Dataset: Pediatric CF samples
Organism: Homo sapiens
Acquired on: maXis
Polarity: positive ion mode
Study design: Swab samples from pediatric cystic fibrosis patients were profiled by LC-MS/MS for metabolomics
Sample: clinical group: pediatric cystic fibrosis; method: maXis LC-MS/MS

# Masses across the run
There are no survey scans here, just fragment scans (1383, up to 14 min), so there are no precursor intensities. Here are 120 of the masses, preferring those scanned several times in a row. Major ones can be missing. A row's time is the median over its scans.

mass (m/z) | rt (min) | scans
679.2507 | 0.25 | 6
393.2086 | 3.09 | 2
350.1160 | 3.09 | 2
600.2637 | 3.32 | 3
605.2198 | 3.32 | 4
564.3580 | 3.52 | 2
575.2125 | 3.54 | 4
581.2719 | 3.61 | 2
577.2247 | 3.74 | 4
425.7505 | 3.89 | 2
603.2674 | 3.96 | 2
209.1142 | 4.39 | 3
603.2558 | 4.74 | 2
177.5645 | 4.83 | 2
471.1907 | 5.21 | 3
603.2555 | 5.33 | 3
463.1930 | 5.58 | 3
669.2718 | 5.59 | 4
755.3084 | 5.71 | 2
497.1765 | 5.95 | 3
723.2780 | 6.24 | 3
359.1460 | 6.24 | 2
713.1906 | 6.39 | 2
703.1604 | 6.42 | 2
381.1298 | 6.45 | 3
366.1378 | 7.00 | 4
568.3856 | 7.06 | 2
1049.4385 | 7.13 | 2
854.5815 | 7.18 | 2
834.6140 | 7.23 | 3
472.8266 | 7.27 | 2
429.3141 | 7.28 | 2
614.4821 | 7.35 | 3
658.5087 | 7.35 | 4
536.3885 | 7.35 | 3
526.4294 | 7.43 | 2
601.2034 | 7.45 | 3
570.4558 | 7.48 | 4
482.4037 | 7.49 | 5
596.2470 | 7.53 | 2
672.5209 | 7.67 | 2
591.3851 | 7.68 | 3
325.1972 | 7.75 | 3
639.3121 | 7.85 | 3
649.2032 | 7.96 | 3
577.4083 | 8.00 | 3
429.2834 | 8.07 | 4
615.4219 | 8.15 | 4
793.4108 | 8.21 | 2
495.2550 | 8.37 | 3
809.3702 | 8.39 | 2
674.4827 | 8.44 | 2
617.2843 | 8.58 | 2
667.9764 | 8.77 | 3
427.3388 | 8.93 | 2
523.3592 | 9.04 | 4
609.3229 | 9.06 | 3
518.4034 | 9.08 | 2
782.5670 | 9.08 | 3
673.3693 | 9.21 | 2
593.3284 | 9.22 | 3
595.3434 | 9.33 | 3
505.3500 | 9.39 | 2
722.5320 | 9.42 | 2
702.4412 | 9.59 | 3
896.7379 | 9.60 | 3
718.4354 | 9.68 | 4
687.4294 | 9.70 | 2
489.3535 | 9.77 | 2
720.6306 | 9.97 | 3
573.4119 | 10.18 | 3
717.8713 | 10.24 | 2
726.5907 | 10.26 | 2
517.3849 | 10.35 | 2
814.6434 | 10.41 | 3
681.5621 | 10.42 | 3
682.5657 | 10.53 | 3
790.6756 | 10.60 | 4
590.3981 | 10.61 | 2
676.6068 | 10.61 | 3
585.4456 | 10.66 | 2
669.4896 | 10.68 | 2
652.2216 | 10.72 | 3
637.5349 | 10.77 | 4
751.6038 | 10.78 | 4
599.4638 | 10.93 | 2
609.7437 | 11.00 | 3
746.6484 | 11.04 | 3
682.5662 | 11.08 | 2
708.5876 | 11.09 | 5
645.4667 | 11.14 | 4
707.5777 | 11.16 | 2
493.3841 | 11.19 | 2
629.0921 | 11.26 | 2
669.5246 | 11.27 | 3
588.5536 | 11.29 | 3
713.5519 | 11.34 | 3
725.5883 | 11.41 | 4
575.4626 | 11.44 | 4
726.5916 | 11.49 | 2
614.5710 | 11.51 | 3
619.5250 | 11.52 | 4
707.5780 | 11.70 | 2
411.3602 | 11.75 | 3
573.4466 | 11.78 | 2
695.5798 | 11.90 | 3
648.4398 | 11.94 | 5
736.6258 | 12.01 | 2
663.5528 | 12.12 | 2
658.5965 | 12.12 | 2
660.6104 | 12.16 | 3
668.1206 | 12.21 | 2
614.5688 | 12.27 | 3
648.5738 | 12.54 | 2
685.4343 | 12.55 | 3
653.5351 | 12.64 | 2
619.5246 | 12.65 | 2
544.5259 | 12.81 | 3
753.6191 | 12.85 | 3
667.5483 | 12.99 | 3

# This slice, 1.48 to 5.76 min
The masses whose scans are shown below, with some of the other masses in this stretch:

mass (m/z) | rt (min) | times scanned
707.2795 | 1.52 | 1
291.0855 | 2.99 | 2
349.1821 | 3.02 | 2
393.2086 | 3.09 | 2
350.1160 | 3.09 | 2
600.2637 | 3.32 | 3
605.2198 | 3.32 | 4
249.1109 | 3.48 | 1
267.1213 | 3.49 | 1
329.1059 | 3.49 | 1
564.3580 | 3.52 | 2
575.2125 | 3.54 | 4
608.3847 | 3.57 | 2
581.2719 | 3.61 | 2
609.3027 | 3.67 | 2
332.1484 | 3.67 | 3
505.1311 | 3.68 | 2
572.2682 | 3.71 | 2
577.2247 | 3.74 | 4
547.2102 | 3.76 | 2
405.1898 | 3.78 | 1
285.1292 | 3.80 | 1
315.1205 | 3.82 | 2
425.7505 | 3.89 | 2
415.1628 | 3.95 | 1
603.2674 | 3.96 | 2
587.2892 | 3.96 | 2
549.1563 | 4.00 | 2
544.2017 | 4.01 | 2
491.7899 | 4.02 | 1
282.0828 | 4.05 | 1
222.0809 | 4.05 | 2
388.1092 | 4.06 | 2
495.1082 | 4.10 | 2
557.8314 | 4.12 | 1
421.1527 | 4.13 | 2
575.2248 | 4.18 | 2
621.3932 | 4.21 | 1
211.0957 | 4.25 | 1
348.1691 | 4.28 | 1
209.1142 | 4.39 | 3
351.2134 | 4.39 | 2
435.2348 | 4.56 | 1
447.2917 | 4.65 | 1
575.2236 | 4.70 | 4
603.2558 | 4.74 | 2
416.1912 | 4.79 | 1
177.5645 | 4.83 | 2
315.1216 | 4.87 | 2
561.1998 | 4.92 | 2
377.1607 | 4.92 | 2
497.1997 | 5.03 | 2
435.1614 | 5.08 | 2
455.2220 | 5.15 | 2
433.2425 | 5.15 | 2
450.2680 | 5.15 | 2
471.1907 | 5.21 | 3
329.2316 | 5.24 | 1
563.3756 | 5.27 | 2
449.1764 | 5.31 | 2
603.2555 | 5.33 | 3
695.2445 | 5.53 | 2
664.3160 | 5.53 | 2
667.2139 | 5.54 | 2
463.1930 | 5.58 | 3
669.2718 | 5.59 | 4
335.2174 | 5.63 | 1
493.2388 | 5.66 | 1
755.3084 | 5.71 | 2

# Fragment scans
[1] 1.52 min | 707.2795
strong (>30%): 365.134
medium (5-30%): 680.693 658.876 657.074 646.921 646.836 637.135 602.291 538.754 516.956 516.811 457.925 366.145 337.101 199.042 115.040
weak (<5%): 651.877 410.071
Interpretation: Best ion formula, uncertain: C40H44NaO10+. This ion alone may not settle the call.
Annotated peaks: 365.134 C20H22NaO5+

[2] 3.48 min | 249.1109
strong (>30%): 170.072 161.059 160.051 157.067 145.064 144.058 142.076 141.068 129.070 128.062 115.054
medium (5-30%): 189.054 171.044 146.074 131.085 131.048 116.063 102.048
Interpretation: Ion formula C14H17O4+; adduct and structure open.
Annotated peaks: 115.054 C9H7+ | 128.062 C10H8+• | 129.070 C10H9+ | 131.085 C10H11+ | 141.068 C11H9+ | 145.064 C10H9O+ | 160.051 C10H8O2+• | 161.059 C10H9O2+ loss of C4H8O2 | 170.072 C12H10O+• | 171.044 C11H7O2+ | 189.054 C11H9O3+ loss of C3H8O

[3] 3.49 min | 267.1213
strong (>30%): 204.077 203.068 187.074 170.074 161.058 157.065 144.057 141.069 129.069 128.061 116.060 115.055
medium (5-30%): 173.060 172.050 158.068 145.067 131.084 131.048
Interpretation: Best ion formula, uncertain: C14H19O5+.
Annotated peaks: 115.055 C9H7+ | 128.061 C10H8+• | 129.069 C10H9+ | 131.048 C9H7O+ | 131.084 C10H11+ | 141.069 C11H9+ | 144.057 C10H8O+• | 157.065 C11H9O+ | 173.060 C11H9O2+ | 187.074 C12H11O2+ | 204.077 C12H12O3+•

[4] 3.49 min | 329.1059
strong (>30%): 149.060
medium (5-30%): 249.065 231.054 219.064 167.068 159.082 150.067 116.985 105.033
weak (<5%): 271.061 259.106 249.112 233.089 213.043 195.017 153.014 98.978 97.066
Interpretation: Tentative formulas, best first: C16H17N4O2S+, score 0.45.

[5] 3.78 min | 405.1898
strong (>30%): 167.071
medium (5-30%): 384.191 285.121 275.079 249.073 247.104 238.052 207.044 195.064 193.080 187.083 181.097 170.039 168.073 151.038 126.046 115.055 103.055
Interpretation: Ion formula C22H29O7+; adduct and structure open. This scan alone may not settle the call.

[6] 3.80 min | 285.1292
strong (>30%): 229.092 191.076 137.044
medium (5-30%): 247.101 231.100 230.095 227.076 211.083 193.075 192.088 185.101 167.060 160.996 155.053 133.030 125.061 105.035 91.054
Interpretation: Low-mass fragments fit 91.054 C7H7+. Possible markers: 91.054 (benzyl or tropylium).

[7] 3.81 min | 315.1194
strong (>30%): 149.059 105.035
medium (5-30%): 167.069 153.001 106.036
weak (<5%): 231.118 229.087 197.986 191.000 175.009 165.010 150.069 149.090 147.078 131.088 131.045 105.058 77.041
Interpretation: Ion C16H20NaO5+, likely [M+Na]+ of C16H20O5; structure open.

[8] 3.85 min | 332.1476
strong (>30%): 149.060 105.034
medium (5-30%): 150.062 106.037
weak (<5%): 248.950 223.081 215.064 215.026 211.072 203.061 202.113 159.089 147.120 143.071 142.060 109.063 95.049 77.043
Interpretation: Likely Diethylene glycol dibenzoate, O=C(OCCOCCOC(=O)c1ccccc1)c1ccccc1 (C18H18O5, [M+NH4]+). This scan alone may not settle the call.
Structure candidates for C18H18O5 [M+NH4]+, most likely first: Diethylene glycol dibenzoate, O=C(OCCOCCOC(=O)c1ccccc1)c1ccccc1: 78% | not listed: 22%
Annotated peaks: 105.034 C7H5O+ benzoyl | 149.060 C9H9O2+ (*CCOC(=O)c1ccccc1)

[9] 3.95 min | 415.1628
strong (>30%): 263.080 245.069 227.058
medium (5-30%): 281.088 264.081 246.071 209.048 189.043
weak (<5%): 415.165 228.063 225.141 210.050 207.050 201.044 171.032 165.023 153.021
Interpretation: Tentative formulas, best first: C17H27N4O6S+, score 0.13.

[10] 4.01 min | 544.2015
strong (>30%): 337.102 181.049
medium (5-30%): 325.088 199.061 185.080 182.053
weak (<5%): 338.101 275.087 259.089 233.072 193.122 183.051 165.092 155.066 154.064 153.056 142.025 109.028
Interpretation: [M+NH4]+ of C24H30O13; a weak lead is COc1cc(C(=O)OCC2OC(Oc3cc(OC)c(OC)c(OC)c3)C(O)C(O)C2O)cc(OC)c1O or something close to it. Class: Tannins.
Structure candidates for C24H30O13 [M+NH4]+, most likely first: COc1cc(C(=O)OCC2OC(Oc3cc(OC)c(OC)c(OC)c3)C(O)C(O)C2O)cc(OC)c1O: 20% | COc1cc(C(=O)OCC2OC(Oc3c(OC)cc(CO)cc3OC)C(O)C(O)C2O)cc(OC)c1O (in silico): 6% | not listed: 74%
Annotated peaks: 181.049 C9H9O4+ | 185.080 C9H13O4+

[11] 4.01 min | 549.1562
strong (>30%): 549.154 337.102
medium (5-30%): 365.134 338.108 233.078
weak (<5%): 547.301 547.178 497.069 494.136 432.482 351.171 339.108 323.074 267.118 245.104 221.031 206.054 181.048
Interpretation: Elutes with scan 10, and the two masses fit one molecule, C24H30O13, as [M+NH4]+ there and [M+Na]+ here. [M+Na]+ of C24H30O13; a weak lead is COc1cc(C(=O)OCC2OC(Oc3cc(OC)c(OC)c(OC)c3)C(O)C(O)C2O)cc(OC)c1O or something close to it. Class: Tannins. This ion alone may not settle the call.
Annotated peaks: 181.048 C9H9O4+ | 233.078 C11H14NaO4+ | 337.102 C18H18NaO5+ | 365.134 C20H22NaO5+ | 549.154 C24H30NaO13+ precursor

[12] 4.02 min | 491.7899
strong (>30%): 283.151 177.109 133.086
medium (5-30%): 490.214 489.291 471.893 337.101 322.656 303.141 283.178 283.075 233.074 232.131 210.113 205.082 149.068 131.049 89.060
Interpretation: Low-mass fragments fit 89.060 C4H9O2+. Possible markers: 89.060 (polyethylene glycol unit).

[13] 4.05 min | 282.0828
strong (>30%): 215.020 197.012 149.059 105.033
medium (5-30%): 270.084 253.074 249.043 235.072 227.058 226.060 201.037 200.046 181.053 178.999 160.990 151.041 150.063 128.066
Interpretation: Unknown.

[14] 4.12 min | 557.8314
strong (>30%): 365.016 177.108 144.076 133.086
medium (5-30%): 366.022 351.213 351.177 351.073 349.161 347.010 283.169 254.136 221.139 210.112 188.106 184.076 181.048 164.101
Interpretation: Low-mass fragments fit 144.076 C5H10N3O2+, 133.086 C6H13O3+. Possible markers: 133.086 (polyethylene glycol unit).

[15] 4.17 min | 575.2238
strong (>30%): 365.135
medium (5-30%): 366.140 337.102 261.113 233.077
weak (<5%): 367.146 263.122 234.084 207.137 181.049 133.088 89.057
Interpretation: Ion C31H36NaO9+, likely [M+Na]+ of C31H36O9; structure open. This scan alone may not settle the call.
Annotated peaks: 233.077 C11H14NaO4+ | 337.102 C18H18NaO5+ | 365.135 C20H22NaO5+

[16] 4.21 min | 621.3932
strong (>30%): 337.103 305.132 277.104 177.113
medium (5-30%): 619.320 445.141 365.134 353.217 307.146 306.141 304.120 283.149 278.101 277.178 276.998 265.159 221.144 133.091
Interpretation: No confident match or formula.

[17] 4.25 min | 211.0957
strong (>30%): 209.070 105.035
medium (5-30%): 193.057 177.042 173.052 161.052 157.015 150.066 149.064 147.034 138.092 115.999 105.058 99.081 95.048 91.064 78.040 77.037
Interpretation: Best ion formula, uncertain: C11H15O4+.

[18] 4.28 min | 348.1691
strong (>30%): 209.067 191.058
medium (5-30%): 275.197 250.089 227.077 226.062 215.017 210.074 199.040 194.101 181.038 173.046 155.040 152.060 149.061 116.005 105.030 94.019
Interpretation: Best ion formula, uncertain: C21H22N3O2+. This scan alone may not settle the call. Some main peaks are unassigned, so the spectrum may be mixed.

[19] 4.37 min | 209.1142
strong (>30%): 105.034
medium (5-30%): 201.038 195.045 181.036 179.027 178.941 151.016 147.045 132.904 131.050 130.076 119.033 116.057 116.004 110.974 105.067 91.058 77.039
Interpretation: Best ion formula, uncertain: C10H18NaO3+. This scan alone may not settle the call.

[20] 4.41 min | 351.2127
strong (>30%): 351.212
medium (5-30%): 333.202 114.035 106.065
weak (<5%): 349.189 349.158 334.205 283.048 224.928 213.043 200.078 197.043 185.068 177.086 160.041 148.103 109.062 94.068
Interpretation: Neutral losses: H2O to 333.202. Low-mass fragments fit 106.065 C7H8N+.

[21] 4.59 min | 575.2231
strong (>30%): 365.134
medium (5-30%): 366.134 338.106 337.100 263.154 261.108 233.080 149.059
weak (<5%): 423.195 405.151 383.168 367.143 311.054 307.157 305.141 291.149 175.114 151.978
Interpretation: Ion C31H36NaO9+, likely [M+Na]+ of C31H36O9; structure open.
Annotated peaks: 149.059 C9H9O2+ | 233.080 C13H13O4+ | 261.108 C13H18NaO4+ | 365.134 C20H22NaO5+ | 423.195 C29H27O3+

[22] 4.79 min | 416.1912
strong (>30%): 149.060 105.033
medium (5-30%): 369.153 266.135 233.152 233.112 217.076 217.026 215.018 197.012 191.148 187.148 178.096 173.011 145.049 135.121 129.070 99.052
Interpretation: Best ion formula, uncertain: C20H26N5O5+.
Structure candidates for C20H25N5O5 [M+H]+, most likely first: Cn1c(=O)c2c(ncn2CCN(CCO)CCOC(=O)c2ccccc2)n(C)c1=O (in silico): 11% | not listed: 89%
Annotated peaks: 105.033 C7H5O+ | 129.070 C10H9+ | 145.049 C6H9O4+ | 149.060 C9H9O2+ | 187.148 C14H19+ | 217.076 C15H9N2+ | 233.112 C9H17N2O5+ | 233.152 C15H21O2+ | 369.153 C19H21N4O4+ loss of CH5NO

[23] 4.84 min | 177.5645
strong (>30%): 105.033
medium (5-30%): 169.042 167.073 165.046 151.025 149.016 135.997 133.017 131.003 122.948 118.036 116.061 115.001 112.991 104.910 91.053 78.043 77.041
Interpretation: Unassigned.

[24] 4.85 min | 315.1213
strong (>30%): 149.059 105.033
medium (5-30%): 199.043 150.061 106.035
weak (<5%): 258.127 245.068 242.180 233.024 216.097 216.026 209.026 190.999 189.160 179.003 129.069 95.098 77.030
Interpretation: Likely Diethylene glycol dibenzoate, O=C(OCCOCCOC(=O)c1ccccc1)c1ccccc1 or a close isomer (C18H18O5, [M+H]+). Class: Benzene and substituted derivatives.
Structure candidates for C18H18O5 [M+H]+, most likely first: Diethylene glycol dibenzoate, O=C(OCCOCCOC(=O)c1ccccc1)c1ccccc1: 47% | not listed: 53%
Annotated peaks: 105.033 C7H5O+ | 129.069 C10H9+ | 149.059 C9H9O2+

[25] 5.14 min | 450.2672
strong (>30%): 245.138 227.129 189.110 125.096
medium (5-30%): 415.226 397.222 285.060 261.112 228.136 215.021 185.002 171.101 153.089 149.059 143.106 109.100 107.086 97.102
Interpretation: Ion formula C21H40NO9+; adduct and structure open. Class: Glycerolipids.
Annotated peaks: 107.086 C8H11+ | 109.100 C8H13+ | 125.096 C8H13O+ | 143.106 C8H15O2+ | 149.059 C9H9O2+ | 171.101 C9H15O3+ | 227.129 C15H17NO+• | 245.138 C12H21O5+ | 397.222 C21H33O7+ loss of 2 H2O + NH3

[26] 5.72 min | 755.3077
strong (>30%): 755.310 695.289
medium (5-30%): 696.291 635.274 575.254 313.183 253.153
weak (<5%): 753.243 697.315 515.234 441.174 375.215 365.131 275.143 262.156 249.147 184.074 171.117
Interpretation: Ion formula C34H52NaO17+; adduct and structure open.
Annotated peaks: 171.117 C13H15+ | 249.147 C15H21O3+ | 262.156 C16H22O3+• | 275.143 C20H19O+ | 365.131 C29H17+ | 515.234 C21H39O14+ | 575.254 C23H43O16+ | 755.310 C34H52NaO17+ precursor

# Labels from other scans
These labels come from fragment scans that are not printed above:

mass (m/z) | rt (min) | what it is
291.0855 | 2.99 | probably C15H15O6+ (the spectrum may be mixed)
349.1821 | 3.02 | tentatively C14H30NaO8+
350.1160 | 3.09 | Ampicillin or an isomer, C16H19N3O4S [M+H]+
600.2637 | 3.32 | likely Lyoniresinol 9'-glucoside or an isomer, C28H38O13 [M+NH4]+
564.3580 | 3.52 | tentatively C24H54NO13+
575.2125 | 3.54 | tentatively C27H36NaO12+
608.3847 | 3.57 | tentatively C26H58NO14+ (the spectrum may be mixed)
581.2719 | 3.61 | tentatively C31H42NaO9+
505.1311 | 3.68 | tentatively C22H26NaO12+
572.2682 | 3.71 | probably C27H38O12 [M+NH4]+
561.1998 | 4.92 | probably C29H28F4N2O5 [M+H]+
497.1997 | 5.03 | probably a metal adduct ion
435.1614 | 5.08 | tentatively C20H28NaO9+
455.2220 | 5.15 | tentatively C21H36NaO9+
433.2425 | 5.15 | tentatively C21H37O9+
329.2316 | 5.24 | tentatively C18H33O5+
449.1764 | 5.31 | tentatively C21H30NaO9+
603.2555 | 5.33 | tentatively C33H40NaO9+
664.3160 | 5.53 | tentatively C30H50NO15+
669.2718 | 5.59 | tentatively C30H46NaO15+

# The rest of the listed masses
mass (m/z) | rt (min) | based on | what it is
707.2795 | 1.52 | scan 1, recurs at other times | tentatively C40H44NaO10+ (perhaps background, or a peak's tail)
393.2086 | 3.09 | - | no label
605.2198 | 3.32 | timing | probably [M+Na]+ of the molecule that gives 600.2637 (likely Lyoniresinol 9'-glucoside or an isomer)
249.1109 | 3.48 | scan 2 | C14H17O4+
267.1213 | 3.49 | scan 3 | tentatively C14H19O5+
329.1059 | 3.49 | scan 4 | no label
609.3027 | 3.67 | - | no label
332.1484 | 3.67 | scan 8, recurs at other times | likely Diethylene glycol dibenzoate, C18H18O5 [M+NH4]+, usually a lab contaminant (perhaps background, or a peak's tail)
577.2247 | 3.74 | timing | probably [M+Na]+ of the molecule that gives 572.2682 (C27H38O12)
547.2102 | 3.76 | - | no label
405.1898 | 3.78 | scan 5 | probably C22H29O7+
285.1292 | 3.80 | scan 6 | no label
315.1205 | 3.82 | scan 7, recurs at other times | probably C16H20O5 [M+Na]+ (perhaps background, or a peak's tail)
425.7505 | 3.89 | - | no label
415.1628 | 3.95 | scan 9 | no label
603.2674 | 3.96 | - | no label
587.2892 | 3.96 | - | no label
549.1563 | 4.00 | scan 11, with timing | probably [M+Na]+ of the molecule that gives 544.2017 (C24H30O13)
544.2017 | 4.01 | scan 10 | tentatively COc1cc(C(=O)OCC2OC(Oc3cc(OC)c(OC)c(OC)c3)C(O)C(O)C2O)cc(OC)c1O or an isomer, C24H30O13 [M+NH4]+
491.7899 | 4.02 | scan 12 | no label
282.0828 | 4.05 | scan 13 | no label
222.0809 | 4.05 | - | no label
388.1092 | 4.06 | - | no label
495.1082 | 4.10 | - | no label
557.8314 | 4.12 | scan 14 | no label
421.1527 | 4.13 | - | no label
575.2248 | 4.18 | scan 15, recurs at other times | probably C31H36O9 [M+Na]+ (perhaps background, or a peak's tail)
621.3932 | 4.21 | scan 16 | no label
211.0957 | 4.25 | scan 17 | tentatively C11H15O4+
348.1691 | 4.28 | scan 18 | tentatively C21H22N3O2+ (the spectrum may be mixed)
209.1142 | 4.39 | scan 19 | tentatively C10H18NaO3+
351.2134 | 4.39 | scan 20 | no label
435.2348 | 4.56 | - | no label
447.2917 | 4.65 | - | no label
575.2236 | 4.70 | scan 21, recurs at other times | probably C31H36O9 [M+Na]+ (perhaps background, or a peak's tail)
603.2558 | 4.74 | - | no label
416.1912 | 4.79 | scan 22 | tentatively C20H26N5O5+
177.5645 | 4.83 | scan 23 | no label
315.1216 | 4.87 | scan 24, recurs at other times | likely Diethylene glycol dibenzoate or an isomer, C18H18O5 [M+H]+, usually a lab contaminant (perhaps background, or a peak's tail)
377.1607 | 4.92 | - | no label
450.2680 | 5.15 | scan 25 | C21H40NO9+
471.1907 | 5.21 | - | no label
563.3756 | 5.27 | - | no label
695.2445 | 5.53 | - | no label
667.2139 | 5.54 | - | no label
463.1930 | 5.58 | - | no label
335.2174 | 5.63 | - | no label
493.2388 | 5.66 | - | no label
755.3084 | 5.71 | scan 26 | C34H52NaO17+

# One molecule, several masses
- At 3.32 min, 2 masses probably come from one molecule, likely Lyoniresinol 9'-glucoside or an isomer (C28H38O13): 600.2637 [M+NH4]+ and 605.2198 [M+Na]+.
- At 3.71 min, 2 masses probably come from one molecule, C27H38O12: 572.2682 [M+NH4]+ and 577.2247 [M+Na]+.
- At 4.01 min, 2 masses probably come from one molecule, tentatively COc1cc(C(=O)OCC2OC(Oc3cc(OC)c(OC)c(OC)c3)C(O)C(O)C2O)cc(OC)c1O or an isomer (C24H30O13): 544.2017 [M+NH4]+ and 549.1563 [M+Na]+.